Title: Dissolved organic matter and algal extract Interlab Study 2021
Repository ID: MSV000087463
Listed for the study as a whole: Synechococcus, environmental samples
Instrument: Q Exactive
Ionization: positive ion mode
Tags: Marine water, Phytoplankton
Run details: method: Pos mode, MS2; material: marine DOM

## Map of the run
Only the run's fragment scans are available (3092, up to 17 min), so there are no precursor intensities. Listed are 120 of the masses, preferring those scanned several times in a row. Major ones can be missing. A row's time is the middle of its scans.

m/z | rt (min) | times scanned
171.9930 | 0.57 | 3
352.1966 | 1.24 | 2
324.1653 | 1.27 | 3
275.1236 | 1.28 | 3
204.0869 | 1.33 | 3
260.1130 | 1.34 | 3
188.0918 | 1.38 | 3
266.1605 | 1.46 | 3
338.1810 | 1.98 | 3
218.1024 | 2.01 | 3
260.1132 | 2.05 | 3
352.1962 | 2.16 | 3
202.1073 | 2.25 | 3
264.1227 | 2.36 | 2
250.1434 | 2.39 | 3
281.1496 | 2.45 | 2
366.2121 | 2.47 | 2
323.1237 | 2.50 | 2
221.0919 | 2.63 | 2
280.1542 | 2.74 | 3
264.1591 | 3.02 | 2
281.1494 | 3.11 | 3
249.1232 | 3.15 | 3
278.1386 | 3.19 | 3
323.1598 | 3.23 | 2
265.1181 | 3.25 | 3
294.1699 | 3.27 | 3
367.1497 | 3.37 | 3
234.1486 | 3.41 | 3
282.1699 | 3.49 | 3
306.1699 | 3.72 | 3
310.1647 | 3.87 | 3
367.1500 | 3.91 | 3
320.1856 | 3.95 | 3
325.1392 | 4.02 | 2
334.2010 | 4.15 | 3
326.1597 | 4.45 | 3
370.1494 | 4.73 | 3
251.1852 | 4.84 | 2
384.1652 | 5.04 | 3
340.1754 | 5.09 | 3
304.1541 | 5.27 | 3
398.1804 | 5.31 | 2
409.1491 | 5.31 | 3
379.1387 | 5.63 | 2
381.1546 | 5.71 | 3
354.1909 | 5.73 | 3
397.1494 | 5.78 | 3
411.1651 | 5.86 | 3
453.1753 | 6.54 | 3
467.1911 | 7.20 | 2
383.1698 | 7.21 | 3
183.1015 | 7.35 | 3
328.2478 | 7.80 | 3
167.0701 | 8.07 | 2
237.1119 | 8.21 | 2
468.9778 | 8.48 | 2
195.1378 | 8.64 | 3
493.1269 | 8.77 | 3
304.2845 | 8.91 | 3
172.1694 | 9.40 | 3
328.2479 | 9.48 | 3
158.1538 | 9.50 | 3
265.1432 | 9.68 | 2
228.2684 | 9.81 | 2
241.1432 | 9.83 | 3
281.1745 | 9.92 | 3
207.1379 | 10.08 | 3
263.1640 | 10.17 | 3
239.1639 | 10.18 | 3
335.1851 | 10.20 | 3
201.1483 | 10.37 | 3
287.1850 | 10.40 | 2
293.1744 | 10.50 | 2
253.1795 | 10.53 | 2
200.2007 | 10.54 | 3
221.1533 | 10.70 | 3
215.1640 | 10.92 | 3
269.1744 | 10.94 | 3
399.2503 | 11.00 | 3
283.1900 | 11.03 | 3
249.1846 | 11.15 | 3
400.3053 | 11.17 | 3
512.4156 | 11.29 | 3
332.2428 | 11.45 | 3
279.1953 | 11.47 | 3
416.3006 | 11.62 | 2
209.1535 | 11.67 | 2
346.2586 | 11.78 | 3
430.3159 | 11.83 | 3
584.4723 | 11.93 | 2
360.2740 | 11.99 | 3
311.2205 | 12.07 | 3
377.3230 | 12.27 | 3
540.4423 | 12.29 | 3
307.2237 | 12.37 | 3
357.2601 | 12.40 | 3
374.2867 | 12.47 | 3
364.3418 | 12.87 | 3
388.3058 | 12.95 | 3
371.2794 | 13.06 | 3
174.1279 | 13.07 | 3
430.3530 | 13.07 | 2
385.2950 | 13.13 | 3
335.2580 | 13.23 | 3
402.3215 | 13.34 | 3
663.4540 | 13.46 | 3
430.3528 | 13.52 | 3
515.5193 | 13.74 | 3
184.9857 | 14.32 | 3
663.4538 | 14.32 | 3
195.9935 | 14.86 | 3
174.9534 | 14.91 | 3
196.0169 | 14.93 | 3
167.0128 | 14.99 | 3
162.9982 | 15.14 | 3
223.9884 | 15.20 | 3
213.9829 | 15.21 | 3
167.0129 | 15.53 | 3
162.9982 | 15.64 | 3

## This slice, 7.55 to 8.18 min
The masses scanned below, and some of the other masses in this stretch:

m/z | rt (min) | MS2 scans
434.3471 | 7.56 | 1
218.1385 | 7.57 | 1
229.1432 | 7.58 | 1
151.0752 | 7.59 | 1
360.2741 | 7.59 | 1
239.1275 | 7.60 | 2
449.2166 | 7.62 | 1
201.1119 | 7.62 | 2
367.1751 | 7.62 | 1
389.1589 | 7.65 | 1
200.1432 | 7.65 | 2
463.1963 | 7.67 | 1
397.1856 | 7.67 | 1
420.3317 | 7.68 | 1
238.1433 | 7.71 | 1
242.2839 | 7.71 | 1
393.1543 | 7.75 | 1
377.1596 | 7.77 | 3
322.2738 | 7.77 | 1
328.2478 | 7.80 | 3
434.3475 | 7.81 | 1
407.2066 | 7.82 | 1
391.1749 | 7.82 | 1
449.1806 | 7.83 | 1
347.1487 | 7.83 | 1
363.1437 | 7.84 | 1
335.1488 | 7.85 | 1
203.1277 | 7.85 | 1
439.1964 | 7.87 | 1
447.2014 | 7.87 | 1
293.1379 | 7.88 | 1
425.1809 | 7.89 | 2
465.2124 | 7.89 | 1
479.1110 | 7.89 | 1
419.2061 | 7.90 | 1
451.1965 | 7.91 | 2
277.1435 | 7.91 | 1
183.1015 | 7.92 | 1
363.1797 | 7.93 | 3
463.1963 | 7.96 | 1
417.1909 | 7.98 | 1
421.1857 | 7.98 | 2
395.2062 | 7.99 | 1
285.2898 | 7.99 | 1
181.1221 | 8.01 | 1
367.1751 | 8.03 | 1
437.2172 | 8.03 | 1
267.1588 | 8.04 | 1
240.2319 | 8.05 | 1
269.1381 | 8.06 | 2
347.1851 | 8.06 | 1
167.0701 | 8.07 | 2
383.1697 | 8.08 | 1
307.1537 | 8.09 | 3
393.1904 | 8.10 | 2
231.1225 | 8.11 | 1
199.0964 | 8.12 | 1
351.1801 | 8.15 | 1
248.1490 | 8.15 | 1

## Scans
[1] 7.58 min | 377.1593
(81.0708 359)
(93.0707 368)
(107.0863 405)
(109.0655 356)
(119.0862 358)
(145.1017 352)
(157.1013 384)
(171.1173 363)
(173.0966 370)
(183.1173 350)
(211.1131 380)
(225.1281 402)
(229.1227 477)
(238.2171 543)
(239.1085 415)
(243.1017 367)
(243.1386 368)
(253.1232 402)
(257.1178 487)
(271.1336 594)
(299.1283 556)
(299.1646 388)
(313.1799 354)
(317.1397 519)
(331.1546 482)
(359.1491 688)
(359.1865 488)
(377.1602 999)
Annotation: Ion formula C20H25O7+; adduct and structure open.
Peak formulas, by exact mass: 81.0708 = C6H9+; 93.0707 = C7H9+; 107.0863 = C8H11+; 109.0655 = C7H9O+; 119.0862 = C9H11+; 157.1013 = C12H13+; 171.1173 = C13H15+; 173.0966 = C12H13O+; 183.1173 = C14H15+; 211.1131 = C15H15O+; 225.1281 = C16H17O+; 229.1227 = C15H17O2+; 239.1085 = C16H15O2+; 243.1017 = C15H15O3+; 243.1386 = C16H19O2+; 253.1232 = C17H17O2+; 257.1178 = C16H17O3+; 271.1336 = C17H19O3+; 299.1283 = C18H19O4+ (C2H6O3 lost); 299.1646 = C19H23O3+ (CH2O4 lost); 317.1397 = C18H21O5+ (C2H4O2 lost); 331.1546 = C19H23O5+ (CH2O2 lost); 359.1491 = C20H23O6+ (H2O lost); 377.1602 = precursor

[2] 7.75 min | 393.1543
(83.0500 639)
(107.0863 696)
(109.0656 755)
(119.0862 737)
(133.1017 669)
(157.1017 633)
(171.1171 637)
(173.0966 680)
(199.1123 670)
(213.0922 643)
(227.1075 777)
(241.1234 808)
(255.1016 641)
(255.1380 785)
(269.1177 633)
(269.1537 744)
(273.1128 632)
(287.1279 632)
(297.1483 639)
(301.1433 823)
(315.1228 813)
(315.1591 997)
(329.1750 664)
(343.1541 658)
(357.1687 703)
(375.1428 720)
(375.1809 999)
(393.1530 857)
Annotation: Ion formula C20H25O8+; adduct and structure open.
Peak formulas, by exact mass: 83.0500 = C5H7O+; 107.0863 = C8H11+; 109.0656 = C7H9O+; 119.0862 = C9H11+; 157.1017 = C12H13+; 171.1171 = C13H15+; 173.0966 = C12H13O+; 199.1123 = C14H15O+; 213.0922 = C14H13O2+; 227.1075 = C15H15O2+; 241.1234 = C16H17O2+; 269.1177 = C17H17O3+; 269.1537 = C18H21O2+; 273.1128 = C16H17O4+; 287.1279 = C17H19O4+; 393.1530 = precursor

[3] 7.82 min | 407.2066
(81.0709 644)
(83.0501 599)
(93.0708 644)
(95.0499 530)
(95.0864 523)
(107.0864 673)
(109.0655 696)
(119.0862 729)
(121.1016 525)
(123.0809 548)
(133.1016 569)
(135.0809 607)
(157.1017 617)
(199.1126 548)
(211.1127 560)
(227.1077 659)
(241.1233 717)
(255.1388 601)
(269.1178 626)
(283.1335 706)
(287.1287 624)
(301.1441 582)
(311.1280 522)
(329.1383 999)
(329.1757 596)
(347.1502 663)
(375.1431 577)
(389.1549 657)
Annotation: Ion C22H31O7+, likely [M+H]+ of C22H30O7; structure open.
Peak formulas, by exact mass: 81.0709 = C6H9+; 83.0501 = C5H7O+; 93.0708 = C7H9+; 95.0499 = C6H7O+; 95.0864 = C7H11+; 107.0864 = C8H11+; 109.0655 = C7H9O+; 119.0862 = C9H11+; 157.1017 = C12H13+; 199.1126 = C14H15O+; 211.1127 = C15H15O+; 227.1077 = C15H15O2+; 241.1233 = C16H17O2+; 255.1388 = C17H19O2+; 287.1287 = C17H19O4+; 301.1441 = C18H21O4+; 311.1280 = C19H19O4+; 329.1757 = C20H25O4+ (C2H6O3 lost); 347.1502 = C19H23O6+ (C3H8O lost)

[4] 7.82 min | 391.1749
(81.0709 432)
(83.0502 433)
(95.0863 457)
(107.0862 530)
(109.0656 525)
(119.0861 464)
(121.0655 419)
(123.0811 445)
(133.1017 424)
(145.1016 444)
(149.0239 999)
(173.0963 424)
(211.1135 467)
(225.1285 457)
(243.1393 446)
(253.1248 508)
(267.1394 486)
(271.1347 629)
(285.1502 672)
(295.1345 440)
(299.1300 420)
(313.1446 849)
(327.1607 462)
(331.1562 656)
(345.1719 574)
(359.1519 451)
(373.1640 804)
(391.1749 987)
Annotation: Ion C21H27O7+, likely [M+H]+ of C21H26O7; structure open.
Possible structures for C21H26O7 [M+H]+ (probability): Salvinorin B, COC(=O)C1CC(O)C(=O)C2C1(C)CCC1C(=O)OC(c3ccoc3)CC12C 39%; C=C(C)C1CC=C2CC(CC(C(=O)OC)C(=O)CC(=O)C3(C)OC3C1)OC2=O 16%; C=C(C)C1CCC2=CC(CC3(C)CC(=O)C(O3)C(C(=O)OC)C(=O)C1)OC2=O 4%; something else 41%
Peak formulas, by exact mass: 81.0709 = C6H9+; 83.0502 = C5H7O+; 95.0863 = C7H11+; 107.0862 = C8H11+; 109.0656 = C7H9O+; 119.0861 = C9H11+; 121.0655 = C8H9O+; 149.0239 = C8H5O3+; 173.0963 = C12H13O+; 211.1135 = C15H15O+; 225.1285 = C16H17O+; 243.1393 = C16H19O2+; 267.1394 = C18H19O2+; 271.1347 = C17H19O3+; 285.1502 = C18H21O3+; 295.1345 = C19H19O3+; 299.1300 = C18H19O4+ (C3H8O3 lost); 313.1446 = C19H21O4+ (C2H6O3 lost); 327.1607 = C20H23O4+ (CH2O2 + H2O lost); 331.1562 = C19H23O5+ (C2H4O2 lost); 345.1719 = C20H25O5+ (CH2O2 lost); 359.1519 = C20H23O6+ (CH4O lost); 391.1749 = precursor

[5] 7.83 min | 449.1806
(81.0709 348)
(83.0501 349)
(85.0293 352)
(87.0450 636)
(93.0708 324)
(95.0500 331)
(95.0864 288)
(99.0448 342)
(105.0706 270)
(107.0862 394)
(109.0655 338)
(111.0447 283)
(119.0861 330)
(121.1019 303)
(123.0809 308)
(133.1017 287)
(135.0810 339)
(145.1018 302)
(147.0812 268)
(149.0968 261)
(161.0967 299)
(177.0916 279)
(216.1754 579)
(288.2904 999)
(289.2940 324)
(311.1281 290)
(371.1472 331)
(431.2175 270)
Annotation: Ion formula probably C23H29O9+. Another ion of the same compound would help confirm this.
Peak formulas, by exact mass: 81.0709 = C6H9+; 83.0501 = C5H7O+; 85.0293 = C4H5O2+; 87.0450 = C4H7O2+; 93.0708 = C7H9+; 95.0500 = C6H7O+; 95.0864 = C7H11+; 99.0448 = C5H7O2+; 105.0706 = C8H9+; 107.0862 = C8H11+; 109.0655 = C7H9O+; 111.0447 = C6H7O2+; 119.0861 = C9H11+; 147.0812 = C10H11O+; 149.0968 = C10H13O+; 161.0967 = C11H13O+; 177.0916 = C11H13O2+; 311.1281 = C19H19O4+

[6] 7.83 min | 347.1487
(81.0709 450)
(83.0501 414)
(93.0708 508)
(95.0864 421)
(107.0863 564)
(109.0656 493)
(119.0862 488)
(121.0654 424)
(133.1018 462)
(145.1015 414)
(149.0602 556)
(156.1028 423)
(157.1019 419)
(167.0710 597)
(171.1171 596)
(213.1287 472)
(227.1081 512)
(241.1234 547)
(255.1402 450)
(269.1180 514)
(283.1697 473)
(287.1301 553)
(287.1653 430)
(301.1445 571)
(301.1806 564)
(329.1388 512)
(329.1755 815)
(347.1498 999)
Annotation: Ion C19H23O6+, likely [M+H]+ of C19H22O6; structure open.
Peak formulas, by exact mass: 81.0709 = C6H9+; 83.0501 = C5H7O+; 93.0708 = C7H9+; 95.0864 = C7H11+; 107.0863 = C8H11+; 109.0656 = C7H9O+; 119.0862 = C9H11+; 121.0654 = C8H9O+; 149.0602 = C9H9O2+; 157.1019 = C12H13+; 167.0710 = C9H11O3+; 171.1171 = C13H15+; 213.1287 = C15H17O+; 227.1081 = C15H15O2+; 241.1234 = C16H17O2+; 255.1402 = C17H19O2+ (C2H4O4 lost); 269.1180 = C17H17O3+ (C2H6O3 lost); 287.1301 = C17H19O4+ (C2H4O2 lost); 301.1445 = C18H21O4+ (CH2O2 lost); 329.1388 = C19H21O5+ (H2O lost); 347.1498 = precursor

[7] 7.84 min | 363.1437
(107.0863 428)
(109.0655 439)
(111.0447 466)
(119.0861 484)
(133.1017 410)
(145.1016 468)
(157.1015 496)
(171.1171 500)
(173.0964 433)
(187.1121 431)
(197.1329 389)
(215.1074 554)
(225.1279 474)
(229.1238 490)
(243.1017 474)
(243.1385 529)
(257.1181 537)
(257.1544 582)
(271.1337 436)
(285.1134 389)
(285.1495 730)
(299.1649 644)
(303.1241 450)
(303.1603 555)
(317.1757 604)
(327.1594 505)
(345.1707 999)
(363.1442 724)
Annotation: Ion C19H23O7+, likely [M+H]+ of C19H22O7; structure open.
Possible structures for C19H22O7 [M+H]+ (probability): Nagilactone C, CC(C)c1oc(=O)cc2c1C(O)C1OC(=O)C3(C)C(O)C4OC4C2(C)C13 7%; CC1C(=O)OC2CC34C5OC(=O)C3(OC3OC(=O)C(C)C34C(C)C5C)C21 4%; something else 89%
Peak formulas, by exact mass: 107.0863 = C8H11+; 109.0655 = C7H9O+; 111.0447 = C6H7O2+; 119.0861 = C9H11+; 157.1015 = C12H13+; 171.1171 = C13H15+; 173.0964 = C12H13O+; 187.1121 = C13H15O+; 197.1329 = C15H17+; 215.1074 = C14H15O2+; 225.1279 = C16H17O+; 229.1238 = C15H17O2+; 243.1385 = C16H19O2+; 257.1181 = C16H17O3+; 257.1544 = C17H21O2+; 271.1337 = C17H19O3+ (C2H4O4 lost); 285.1134 = C17H17O4+ (C2H6O3 lost); 285.1495 = C18H21O3+ (CH2O4 lost); 303.1241 = C17H19O5+ (C2H4O2 lost); 363.1442 = precursor

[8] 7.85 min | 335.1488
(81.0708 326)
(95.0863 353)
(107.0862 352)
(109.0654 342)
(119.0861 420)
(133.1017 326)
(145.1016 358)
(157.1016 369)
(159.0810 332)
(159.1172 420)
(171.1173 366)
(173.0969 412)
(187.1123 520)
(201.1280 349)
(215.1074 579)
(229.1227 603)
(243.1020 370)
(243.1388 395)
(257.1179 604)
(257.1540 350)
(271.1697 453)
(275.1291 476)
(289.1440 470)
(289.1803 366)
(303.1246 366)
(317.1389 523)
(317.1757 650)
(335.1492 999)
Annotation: Ion formula C18H23O6+; adduct and structure open.
Peak formulas, by exact mass: 81.0708 = C6H9+; 95.0863 = C7H11+; 107.0862 = C8H11+; 109.0654 = C7H9O+; 119.0861 = C9H11+; 157.1016 = C12H13+; 159.0810 = C11H11O+; 159.1172 = C12H15+; 171.1173 = C13H15+; 173.0969 = C12H13O+; 187.1123 = C13H15O+; 201.1280 = C14H17O+; 215.1074 = C14H15O2+; 229.1227 = C15H17O2+; 243.1020 = C15H15O3+ (C3H8O3 lost); 243.1388 = C16H19O2+ (C2H4O4 lost); 257.1179 = C16H17O3+ (C2H6O3 lost); 257.1540 = C17H21O2+ (CH2O4 lost); 275.1291 = C16H19O4+ (C2H4O2 lost); 289.1440 = C17H21O4+ (CH2O2 lost); 303.1246 = C17H19O5+ (CH4O lost); 317.1389 = C18H21O5+ (H2O lost); 335.1492 = precursor

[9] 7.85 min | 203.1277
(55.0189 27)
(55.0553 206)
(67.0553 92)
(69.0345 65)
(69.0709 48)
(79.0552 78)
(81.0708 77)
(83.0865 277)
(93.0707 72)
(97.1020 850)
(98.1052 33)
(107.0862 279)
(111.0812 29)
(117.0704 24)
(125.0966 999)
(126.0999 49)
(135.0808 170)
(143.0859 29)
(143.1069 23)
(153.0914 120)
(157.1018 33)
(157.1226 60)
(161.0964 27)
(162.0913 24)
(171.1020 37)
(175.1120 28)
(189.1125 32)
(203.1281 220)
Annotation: [M+H]+ of C10H18O4; a weak lead is COC(=O)CCCCCCCC(=O)O or something close to it.
Possible structures for C10H18O4 [M+H]+ (probability): COC(=O)CCCCCCCC(=O)O 39%; Sebacic acid, O=C(O)CCCCCCCCC(=O)O 9%; something else 52%
Peak formulas, by exact mass: 55.0553 = C4H7+; 67.0553 = C5H7+; 69.0345 = C4H5O+; 69.0709 = C5H9+; 79.0552 = C6H7+; 81.0708 = C6H9+; 83.0865 = C6H11+; 93.0707 = C7H9+; 97.1020 = C7H13+; 107.0862 = C8H11+; 125.0966 = C8H13O+ (C2H6O3 lost); 153.0914 = C9H13O2+; 157.1226 = C9H17O2+ (CH2O2 lost); 203.1281 = precursor

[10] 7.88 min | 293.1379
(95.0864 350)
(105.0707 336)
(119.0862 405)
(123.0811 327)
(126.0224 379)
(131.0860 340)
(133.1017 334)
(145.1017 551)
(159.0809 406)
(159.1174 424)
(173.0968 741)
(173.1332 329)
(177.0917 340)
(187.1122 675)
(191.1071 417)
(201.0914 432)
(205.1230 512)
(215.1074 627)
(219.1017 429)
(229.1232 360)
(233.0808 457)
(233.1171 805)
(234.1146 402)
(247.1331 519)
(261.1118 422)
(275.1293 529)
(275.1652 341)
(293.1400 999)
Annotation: Ion formula C16H21O5+; adduct and structure open.
Peak formulas, by exact mass: 95.0864 = C7H11+; 105.0707 = C8H9+; 119.0862 = C9H11+; 131.0860 = C10H11+; 159.0809 = C11H11O+; 159.1174 = C12H15+; 173.0968 = C12H13O+; 173.1332 = C13H17+; 177.0917 = C11H13O2+; 187.1122 = C13H15O+; 191.1071 = C12H15O2+; 201.0914 = C13H13O2+ (C3H8O3 lost); 205.1230 = C13H17O2+ (C3H4O3 lost); 215.1074 = C14H15O2+ (C2H6O3 lost); 219.1017 = C13H15O3+ (C3H6O2 lost); 229.1232 = C15H17O2+ (CH2O2 + H2O lost); 247.1331 = C15H19O3+ (CH2O2 lost); 275.1293 = C16H19O4+ (H2O lost); 293.1400 = precursor

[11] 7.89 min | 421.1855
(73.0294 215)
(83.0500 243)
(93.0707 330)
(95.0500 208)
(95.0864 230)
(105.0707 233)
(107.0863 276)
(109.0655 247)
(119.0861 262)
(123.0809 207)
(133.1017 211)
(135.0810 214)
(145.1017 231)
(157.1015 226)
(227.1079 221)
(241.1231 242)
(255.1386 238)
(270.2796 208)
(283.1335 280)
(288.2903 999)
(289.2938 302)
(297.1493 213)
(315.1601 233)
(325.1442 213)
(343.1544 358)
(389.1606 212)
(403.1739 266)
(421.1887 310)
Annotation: Ion C22H29O8+, likely [M+H]+ of C22H28O8; structure open.
Peak formulas, by exact mass: 73.0294 = C3H5O2+; 83.0500 = C5H7O+; 93.0707 = C7H9+; 95.0500 = C6H7O+; 95.0864 = C7H11+; 105.0707 = C8H9+; 107.0863 = C8H11+; 109.0655 = C7H9O+; 119.0861 = C9H11+; 157.1015 = C12H13+; 227.1079 = C15H15O2+; 241.1231 = C16H17O2+; 255.1386 = C17H19O2+; 283.1335 = C18H19O3+; 297.1493 = C19H21O3+; 315.1601 = C19H23O4+; 325.1442 = C20H21O4+; 343.1544 = C20H23O5+ (C2H6O3 lost); 389.1606 = C21H25O7+ (CH4O lost); 421.1887 = precursor

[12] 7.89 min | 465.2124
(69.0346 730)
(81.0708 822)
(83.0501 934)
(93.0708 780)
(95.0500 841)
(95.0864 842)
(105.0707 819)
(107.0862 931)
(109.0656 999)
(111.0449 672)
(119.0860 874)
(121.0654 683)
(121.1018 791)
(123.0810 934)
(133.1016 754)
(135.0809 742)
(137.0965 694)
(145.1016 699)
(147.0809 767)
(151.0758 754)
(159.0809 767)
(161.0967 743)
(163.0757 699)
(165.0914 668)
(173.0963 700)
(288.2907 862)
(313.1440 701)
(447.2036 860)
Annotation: Ion C24H33O9+, likely [M+H]+ of C24H32O9; structure open.
Peak formulas, by exact mass: 69.0346 = C4H5O+; 81.0708 = C6H9+; 83.0501 = C5H7O+; 93.0708 = C7H9+; 95.0500 = C6H7O+; 95.0864 = C7H11+; 105.0707 = C8H9+; 107.0862 = C8H11+; 109.0656 = C7H9O+; 111.0449 = C6H7O2+; 119.0860 = C9H11+; 121.0654 = C8H9O+; 137.0965 = C9H13O+; 147.0809 = C10H11O+; 151.0758 = C9H11O2+; 159.0809 = C11H11O+; 161.0967 = C11H13O+; 163.0757 = C10H11O2+; 165.0914 = C10H13O2+; 173.0963 = C12H13O+; 313.1440 = C19H21O4+; 447.2036 = C24H31O8+ (H2O lost)

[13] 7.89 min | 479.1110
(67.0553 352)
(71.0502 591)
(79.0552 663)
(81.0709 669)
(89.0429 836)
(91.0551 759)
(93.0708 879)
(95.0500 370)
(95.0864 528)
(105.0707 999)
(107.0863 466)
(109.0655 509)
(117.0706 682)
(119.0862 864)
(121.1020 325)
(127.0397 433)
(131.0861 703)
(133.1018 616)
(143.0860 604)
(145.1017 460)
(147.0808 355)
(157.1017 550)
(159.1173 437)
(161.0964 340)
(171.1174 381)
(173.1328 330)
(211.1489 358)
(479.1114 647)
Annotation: Low-mass fragments fit 173.1328 C13H17+, 171.1174 C13H15+, 159.1173 C12H15+, 157.1017 C12H13+, 143.0860 C11H11+, 131.0861 C10H11+, 127.0397 C6H7O3+, 119.0862 C9H11+, 117.0706 C9H9+, 109.0655 C7H9O+, 107.0863 C8H11+, 105.0707 C8H9+, 95.0864 C7H11+, 95.0500 C6H7O+, 93.0708 C7H9+, 91.0551 C7H7+, 81.0709 C6H9+, 79.0552 C6H7+. Ranked ion formulas (unconfirmed): C21H23N2O9S+, score 0.31; C29H19O7+, score 0.17. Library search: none.

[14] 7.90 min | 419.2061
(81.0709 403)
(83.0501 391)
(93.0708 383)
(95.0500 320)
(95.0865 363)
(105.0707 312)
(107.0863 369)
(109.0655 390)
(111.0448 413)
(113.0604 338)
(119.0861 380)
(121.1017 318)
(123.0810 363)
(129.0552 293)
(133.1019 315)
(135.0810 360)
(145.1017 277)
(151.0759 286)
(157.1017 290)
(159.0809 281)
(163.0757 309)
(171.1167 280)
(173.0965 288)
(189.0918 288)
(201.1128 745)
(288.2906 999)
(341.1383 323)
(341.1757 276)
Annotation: Ion C23H31O7+, likely [M+H]+ of C23H30O7; structure open.
Peak formulas, by exact mass: 81.0709 = C6H9+; 83.0501 = C5H7O+; 93.0708 = C7H9+; 95.0500 = C6H7O+; 95.0865 = C7H11+; 105.0707 = C8H9+; 107.0863 = C8H11+; 109.0655 = C7H9O+; 111.0448 = C6H7O2+; 113.0604 = C6H9O2+; 119.0861 = C9H11+; 129.0552 = C6H9O3+; 151.0759 = C9H11O2+; 157.1017 = C12H13+; 159.0809 = C11H11O+; 163.0757 = C10H11O2+; 171.1167 = C13H15+; 173.0965 = C12H13O+; 189.0918 = C12H13O2+; 201.1128 = C10H17O4+; 341.1757 = C21H25O4+ (C2H6O3 lost)

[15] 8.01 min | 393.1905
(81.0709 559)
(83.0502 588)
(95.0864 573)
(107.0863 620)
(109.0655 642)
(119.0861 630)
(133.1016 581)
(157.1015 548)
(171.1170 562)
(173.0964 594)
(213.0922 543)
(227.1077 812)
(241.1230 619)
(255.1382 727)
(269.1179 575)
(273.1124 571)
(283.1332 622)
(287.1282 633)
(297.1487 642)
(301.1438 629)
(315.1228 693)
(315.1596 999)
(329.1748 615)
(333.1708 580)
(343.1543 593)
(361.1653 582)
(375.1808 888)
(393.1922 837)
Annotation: Ion C21H29O7+, likely [M+H]+ of C21H28O7; structure open.
Peak formulas, by exact mass: 81.0709 = C6H9+; 83.0502 = C5H7O+; 95.0864 = C7H11+; 107.0863 = C8H11+; 109.0655 = C7H9O+; 119.0861 = C9H11+; 157.1015 = C12H13+; 171.1170 = C13H15+; 173.0964 = C12H13O+; 213.0922 = C14H13O2+; 227.1077 = C15H15O2+; 241.1230 = C16H17O2+; 255.1382 = C17H19O2+; 273.1124 = C16H17O4+; 283.1332 = C18H19O3+; 287.1282 = C17H19O4+; 297.1487 = C19H21O3+; 301.1438 = C18H21O4+ (C3H8O3 lost); 315.1596 = C19H23O4+ (C2H6O3 lost); 333.1708 = C19H25O5+ (C2H4O2 lost); 343.1543 = C20H23O5+; 361.1653 = C20H25O6+ (CH4O lost); 375.1808 = C21H27O6+ (H2O lost); 393.1922 = precursor

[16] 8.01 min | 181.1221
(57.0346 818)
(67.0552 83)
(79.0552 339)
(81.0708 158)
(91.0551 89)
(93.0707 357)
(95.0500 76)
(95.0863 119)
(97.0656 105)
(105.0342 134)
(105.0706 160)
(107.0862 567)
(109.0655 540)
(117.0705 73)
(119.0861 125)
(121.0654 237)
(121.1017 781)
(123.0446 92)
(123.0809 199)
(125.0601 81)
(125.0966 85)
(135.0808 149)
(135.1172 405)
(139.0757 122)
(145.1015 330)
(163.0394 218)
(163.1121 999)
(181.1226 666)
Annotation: Ion C11H17O2+, likely [M+H]+ of C11H16O2; structure open.
Peak formulas, by exact mass: 57.0346 = C3H5O+; 67.0552 = C5H7+; 79.0552 = C6H7+; 81.0708 = C6H9+; 91.0551 = C7H7+ (C4H10O2 lost); 93.0707 = C7H9+ (C4H8O2 lost); 95.0500 = C6H7O+ (C5H10O lost); 95.0863 = C7H11+ (C4H6O2 lost); 97.0656 = C6H9O+ (C5H8O lost); 105.0706 = C8H9+ (C3H8O2 lost); 107.0862 = C8H11+ (C3H6O2 lost); 109.0655 = C7H9O+ (C4H8O lost); 117.0705 = C9H9+; 119.0861 = C9H11+ (C2H6O2 lost); 121.0654 = C8H9O+ (C3H8O lost); 123.0446 = C7H7O2+ (C4H10 lost); 125.0601 = C7H9O2+ (C4H8 lost); 125.0966 = C8H13O+ (C3H4O lost); 135.1172 = C10H15+ (CH2O2 lost); 139.0757 = C8H11O2+ (C3H6 lost); 163.1121 = C11H15O+ (H2O lost); 181.1226 = precursor

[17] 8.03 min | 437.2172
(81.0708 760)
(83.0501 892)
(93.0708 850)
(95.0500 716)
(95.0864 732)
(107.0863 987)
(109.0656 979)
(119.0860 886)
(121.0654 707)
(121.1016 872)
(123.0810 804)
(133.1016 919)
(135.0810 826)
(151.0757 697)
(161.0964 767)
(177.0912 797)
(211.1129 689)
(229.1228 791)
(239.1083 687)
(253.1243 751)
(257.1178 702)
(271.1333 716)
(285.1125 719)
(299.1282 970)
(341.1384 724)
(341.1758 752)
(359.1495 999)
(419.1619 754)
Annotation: Ion C23H33O8+, likely [M+H]+ of C23H32O8; structure open.
Peak formulas, by exact mass: 81.0708 = C6H9+; 83.0501 = C5H7O+; 93.0708 = C7H9+; 95.0500 = C6H7O+; 95.0864 = C7H11+; 107.0863 = C8H11+; 109.0656 = C7H9O+; 119.0860 = C9H11+; 121.0654 = C8H9O+; 151.0757 = C9H11O2+; 161.0964 = C11H13O+; 177.0912 = C11H13O2+; 211.1129 = C15H15O+; 229.1228 = C15H17O2+; 239.1083 = C16H15O2+; 257.1178 = C16H17O3+; 271.1333 = C17H19O3+; 341.1758 = C21H25O4+; 359.1495 = C20H23O6+

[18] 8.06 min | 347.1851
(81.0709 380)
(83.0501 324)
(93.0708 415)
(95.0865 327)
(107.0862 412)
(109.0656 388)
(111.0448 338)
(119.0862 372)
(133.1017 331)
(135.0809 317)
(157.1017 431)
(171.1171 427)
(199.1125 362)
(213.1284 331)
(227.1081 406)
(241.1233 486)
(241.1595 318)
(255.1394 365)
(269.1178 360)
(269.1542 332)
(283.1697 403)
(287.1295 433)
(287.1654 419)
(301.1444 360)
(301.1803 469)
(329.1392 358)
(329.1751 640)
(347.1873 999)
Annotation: Ion formula C20H27O5+; adduct and structure open.
Peak formulas, by exact mass: 81.0709 = C6H9+; 83.0501 = C5H7O+; 93.0708 = C7H9+; 95.0865 = C7H11+; 107.0862 = C8H11+; 109.0656 = C7H9O+; 111.0448 = C6H7O2+; 119.0862 = C9H11+; 157.1017 = C12H13+; 171.1171 = C13H15+; 199.1125 = C14H15O+; 213.1284 = C15H17O+; 227.1081 = C15H15O2+; 241.1233 = C16H17O2+; 241.1595 = C17H21O+; 255.1394 = C17H19O2+ (C3H8O3 lost); 269.1178 = C17H17O3+; 269.1542 = C18H21O2+ (C2H6O3 lost); 283.1697 = C19H23O2+ (CH2O2 + H2O lost); 287.1295 = C17H19O4+ (C3H8O lost); 287.1654 = C18H23O3+ (C2H4O2 lost); 301.1444 = C18H21O4+ (C2H6O lost); 301.1803 = C19H25O3+ (CH2O2 lost); 329.1751 = C20H25O4+ (H2O lost); 347.1873 = precursor

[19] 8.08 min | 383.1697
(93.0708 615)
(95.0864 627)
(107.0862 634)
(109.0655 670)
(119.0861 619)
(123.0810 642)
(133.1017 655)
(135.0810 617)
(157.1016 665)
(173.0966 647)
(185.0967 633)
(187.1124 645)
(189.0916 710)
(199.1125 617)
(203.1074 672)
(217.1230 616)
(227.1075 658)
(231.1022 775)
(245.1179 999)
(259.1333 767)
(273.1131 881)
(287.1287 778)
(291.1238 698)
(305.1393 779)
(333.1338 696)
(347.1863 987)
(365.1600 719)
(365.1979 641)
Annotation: Ion C19H27O8+, likely [M+H]+ of C19H26O8; structure open.
Peak formulas, by exact mass: 93.0708 = C7H9+; 95.0864 = C7H11+; 107.0862 = C8H11+; 109.0655 = C7H9O+; 119.0861 = C9H11+; 157.1016 = C12H13+; 173.0966 = C12H13O+; 185.0967 = C13H13O+; 187.1124 = C13H15O+; 189.0916 = C12H13O2+; 199.1125 = C14H15O+; 203.1074 = C13H15O2+; 217.1230 = C14H17O2+; 231.1022 = C14H15O3+; 245.1179 = C15H17O3+; 259.1333 = C16H19O3+; 273.1131 = C16H17O4+; 287.1287 = C17H19O4+; 291.1238 = C16H19O5+ (C3H8O3 lost); 305.1393 = C17H21O5+ (C2H6O3 lost); 333.1338 = C18H21O6+; 365.1600 = C19H25O7+ (H2O lost)

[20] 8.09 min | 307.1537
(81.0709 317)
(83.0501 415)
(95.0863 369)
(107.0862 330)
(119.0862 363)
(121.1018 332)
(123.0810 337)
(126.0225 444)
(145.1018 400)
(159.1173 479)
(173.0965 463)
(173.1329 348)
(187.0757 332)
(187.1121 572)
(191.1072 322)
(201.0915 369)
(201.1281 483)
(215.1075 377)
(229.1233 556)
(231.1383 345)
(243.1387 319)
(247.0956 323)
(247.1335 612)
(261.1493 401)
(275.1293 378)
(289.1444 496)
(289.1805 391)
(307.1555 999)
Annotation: Ion formula C17H23O5+; adduct and structure open.
Peak formulas, by exact mass: 81.0709 = C6H9+; 83.0501 = C5H7O+; 95.0863 = C7H11+; 107.0862 = C8H11+; 119.0862 = C9H11+; 159.1173 = C12H15+; 173.0965 = C12H13O+; 173.1329 = C13H17+; 187.0757 = C12H11O2+; 187.1121 = C13H15O+; 191.1072 = C12H15O2+; 201.0915 = C13H13O2+; 201.1281 = C14H17O+; 215.1075 = C14H15O2+ (C3H8O3 lost); 229.1233 = C15H17O2+ (C2H6O3 lost); 231.1383 = C15H19O2+ (C2H4O3 lost); 243.1387 = C16H19O2+ (CH2O2 + H2O lost); 247.1335 = C15H19O3+ (C2H4O2 lost); 261.1493 = C16H21O3+ (CH2O2 lost); 275.1293 = C16H19O4+ (CH4O lost); 289.1444 = C17H21O4+ (H2O lost); 307.1555 = precursor

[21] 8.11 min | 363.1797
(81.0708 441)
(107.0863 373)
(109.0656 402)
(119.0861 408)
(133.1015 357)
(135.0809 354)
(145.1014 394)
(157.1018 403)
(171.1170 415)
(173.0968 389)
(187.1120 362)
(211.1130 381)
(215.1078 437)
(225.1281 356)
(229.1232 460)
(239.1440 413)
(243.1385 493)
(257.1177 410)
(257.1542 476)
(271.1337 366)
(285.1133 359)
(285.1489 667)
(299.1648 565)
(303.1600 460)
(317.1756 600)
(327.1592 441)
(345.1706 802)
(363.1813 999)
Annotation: Ion formula C20H27O6+; adduct and structure open.
Peak formulas, by exact mass: 81.0708 = C6H9+; 107.0863 = C8H11+; 109.0656 = C7H9O+; 119.0861 = C9H11+; 157.1018 = C12H13+; 171.1170 = C13H15+; 173.0968 = C12H13O+; 187.1120 = C13H15O+; 211.1130 = C15H15O+; 215.1078 = C14H15O2+; 225.1281 = C16H17O+; 229.1232 = C15H17O2+; 239.1440 = C17H19O+; 243.1385 = C16H19O2+; 257.1177 = C16H17O3+; 257.1542 = C17H21O2+; 271.1337 = C17H19O3+ (C3H8O3 lost); 285.1133 = C17H17O4+; 285.1489 = C18H21O3+ (C2H6O3 lost); 299.1648 = C19H23O3+ (CH2O2 + H2O lost); 303.1600 = C18H23O4+ (C2H4O2 lost); 317.1756 = C19H25O4+ (CH2O2 lost); 327.1592 = C20H23O4+ (2 H2O lost); 345.1706 = C20H25O5+ (H2O lost); 363.1813 = precursor

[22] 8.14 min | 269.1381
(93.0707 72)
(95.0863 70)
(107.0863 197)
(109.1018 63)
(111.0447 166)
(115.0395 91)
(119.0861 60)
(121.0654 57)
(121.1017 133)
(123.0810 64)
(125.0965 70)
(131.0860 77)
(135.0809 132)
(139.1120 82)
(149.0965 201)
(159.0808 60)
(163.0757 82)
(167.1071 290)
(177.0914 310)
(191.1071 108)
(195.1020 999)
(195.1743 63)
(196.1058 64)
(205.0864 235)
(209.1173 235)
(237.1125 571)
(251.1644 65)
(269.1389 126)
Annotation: Ion C14H21O5+, likely [M+H]+ of C14H20O5; structure open.
Peak formulas, by exact mass: 93.0707 = C7H9+; 95.0863 = C7H11+; 107.0863 = C8H11+; 109.1018 = C8H13+; 111.0447 = C6H7O2+; 115.0395 = C5H7O3+; 119.0861 = C9H11+; 121.0654 = C8H9O+; 125.0965 = C8H13O+; 131.0860 = C10H11+; 139.1120 = C9H15O+; 149.0965 = C10H13O+; 159.0808 = C11H11O+; 163.0757 = C10H11O2+; 167.1071 = C10H15O2+; 177.0914 = C11H13O2+ (C3H8O3 lost); 191.1071 = C12H15O2+ (C2H6O3 lost); 195.1020 = C11H15O3+ (C3H6O2 lost); 205.0864 = C12H13O3+; 209.1173 = C12H17O3+ (C2H4O2 lost); 237.1125 = C13H17O4+ (CH4O lost); 269.1389 = precursor

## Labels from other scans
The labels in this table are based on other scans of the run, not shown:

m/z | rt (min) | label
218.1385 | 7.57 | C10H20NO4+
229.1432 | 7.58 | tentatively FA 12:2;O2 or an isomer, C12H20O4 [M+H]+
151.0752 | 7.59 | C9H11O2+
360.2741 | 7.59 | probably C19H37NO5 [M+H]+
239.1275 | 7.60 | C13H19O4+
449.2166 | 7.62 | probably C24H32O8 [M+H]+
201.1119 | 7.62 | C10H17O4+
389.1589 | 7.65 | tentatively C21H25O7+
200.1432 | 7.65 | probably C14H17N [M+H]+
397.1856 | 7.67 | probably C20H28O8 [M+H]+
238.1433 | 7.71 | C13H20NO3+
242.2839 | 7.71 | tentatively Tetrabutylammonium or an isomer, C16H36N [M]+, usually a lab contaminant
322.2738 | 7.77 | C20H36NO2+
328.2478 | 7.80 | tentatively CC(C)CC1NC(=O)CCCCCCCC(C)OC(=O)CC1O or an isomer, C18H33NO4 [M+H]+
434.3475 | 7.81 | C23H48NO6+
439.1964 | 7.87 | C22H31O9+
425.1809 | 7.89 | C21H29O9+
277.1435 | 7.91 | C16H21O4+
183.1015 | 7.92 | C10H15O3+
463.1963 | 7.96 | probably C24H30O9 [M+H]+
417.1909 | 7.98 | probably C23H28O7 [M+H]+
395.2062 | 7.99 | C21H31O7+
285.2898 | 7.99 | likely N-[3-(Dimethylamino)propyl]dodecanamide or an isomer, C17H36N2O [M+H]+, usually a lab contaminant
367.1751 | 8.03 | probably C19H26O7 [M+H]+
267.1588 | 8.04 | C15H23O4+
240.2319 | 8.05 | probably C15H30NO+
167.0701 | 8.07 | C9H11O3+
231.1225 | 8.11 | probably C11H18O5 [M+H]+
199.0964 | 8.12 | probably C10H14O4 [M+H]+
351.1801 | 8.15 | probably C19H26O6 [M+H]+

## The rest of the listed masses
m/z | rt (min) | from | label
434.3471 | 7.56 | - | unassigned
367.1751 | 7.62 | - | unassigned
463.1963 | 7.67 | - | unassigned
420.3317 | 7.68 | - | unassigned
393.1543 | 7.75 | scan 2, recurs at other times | C20H25O8+ (perhaps background, or a peak's tail)
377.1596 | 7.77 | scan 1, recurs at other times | C20H25O7+ (perhaps background, or a peak's tail)
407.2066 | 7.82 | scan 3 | probably C22H30O7 [M+H]+
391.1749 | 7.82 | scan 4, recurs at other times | probably C21H26O7 [M+H]+ (perhaps background, or a peak's tail)
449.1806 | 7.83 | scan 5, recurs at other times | tentatively C23H29O9+ (perhaps background, or a peak's tail)
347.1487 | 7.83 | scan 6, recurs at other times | probably C19H22O6 [M+H]+ (perhaps background, or a peak's tail)
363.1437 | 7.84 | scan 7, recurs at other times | probably C19H22O7 [M+H]+ (perhaps background, or a peak's tail)
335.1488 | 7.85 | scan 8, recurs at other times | C18H23O6+ (perhaps background, or a peak's tail)
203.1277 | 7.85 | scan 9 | tentatively COC(=O)CCCCCCCC(=O)O or an isomer, C10H18O4 [M+H]+
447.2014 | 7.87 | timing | probably [M+H-H2O]+ of the molecule that gives 465.2124 (C24H32O9)
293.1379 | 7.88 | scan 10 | C16H21O5+
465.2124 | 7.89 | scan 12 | probably C24H32O9 [M+H]+
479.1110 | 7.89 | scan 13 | unassigned
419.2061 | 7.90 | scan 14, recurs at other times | probably C23H30O7 [M+H]+ (perhaps background, or a peak's tail)
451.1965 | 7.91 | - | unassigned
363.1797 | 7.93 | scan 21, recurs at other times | C20H27O6+ (perhaps background, or a peak's tail)
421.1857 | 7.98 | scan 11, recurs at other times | probably C22H28O8 [M+H]+ (perhaps background, or a peak's tail)
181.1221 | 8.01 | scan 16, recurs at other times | probably C11H16O2 [M+H]+ (perhaps background, or a peak's tail)
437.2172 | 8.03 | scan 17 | probably C23H32O8 [M+H]+
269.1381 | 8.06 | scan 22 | probably C14H20O5 [M+H]+
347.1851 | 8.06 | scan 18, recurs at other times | C20H27O5+ (perhaps background, or a peak's tail)
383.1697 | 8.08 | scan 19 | probably C19H26O8 [M+H]+
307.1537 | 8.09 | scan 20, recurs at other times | C17H23O5+ (perhaps background, or a peak's tail)
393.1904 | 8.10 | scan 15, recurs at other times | probably C21H28O7 [M+H]+ (perhaps background, or a peak's tail)
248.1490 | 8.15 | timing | probably [M+NH4]+ of the molecule that gives 231.1225 (C11H18O5)

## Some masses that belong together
- At 7.89 min, 2 masses probably come from one molecule, C24H32O9: 465.2124 [M+H]+ and 447.2014 [M+H-H2O]+.
- At 8.11 min, 2 masses probably come from one molecule, C11H18O5: 231.1225 [M+H]+ and 248.1490 [M+NH4]+.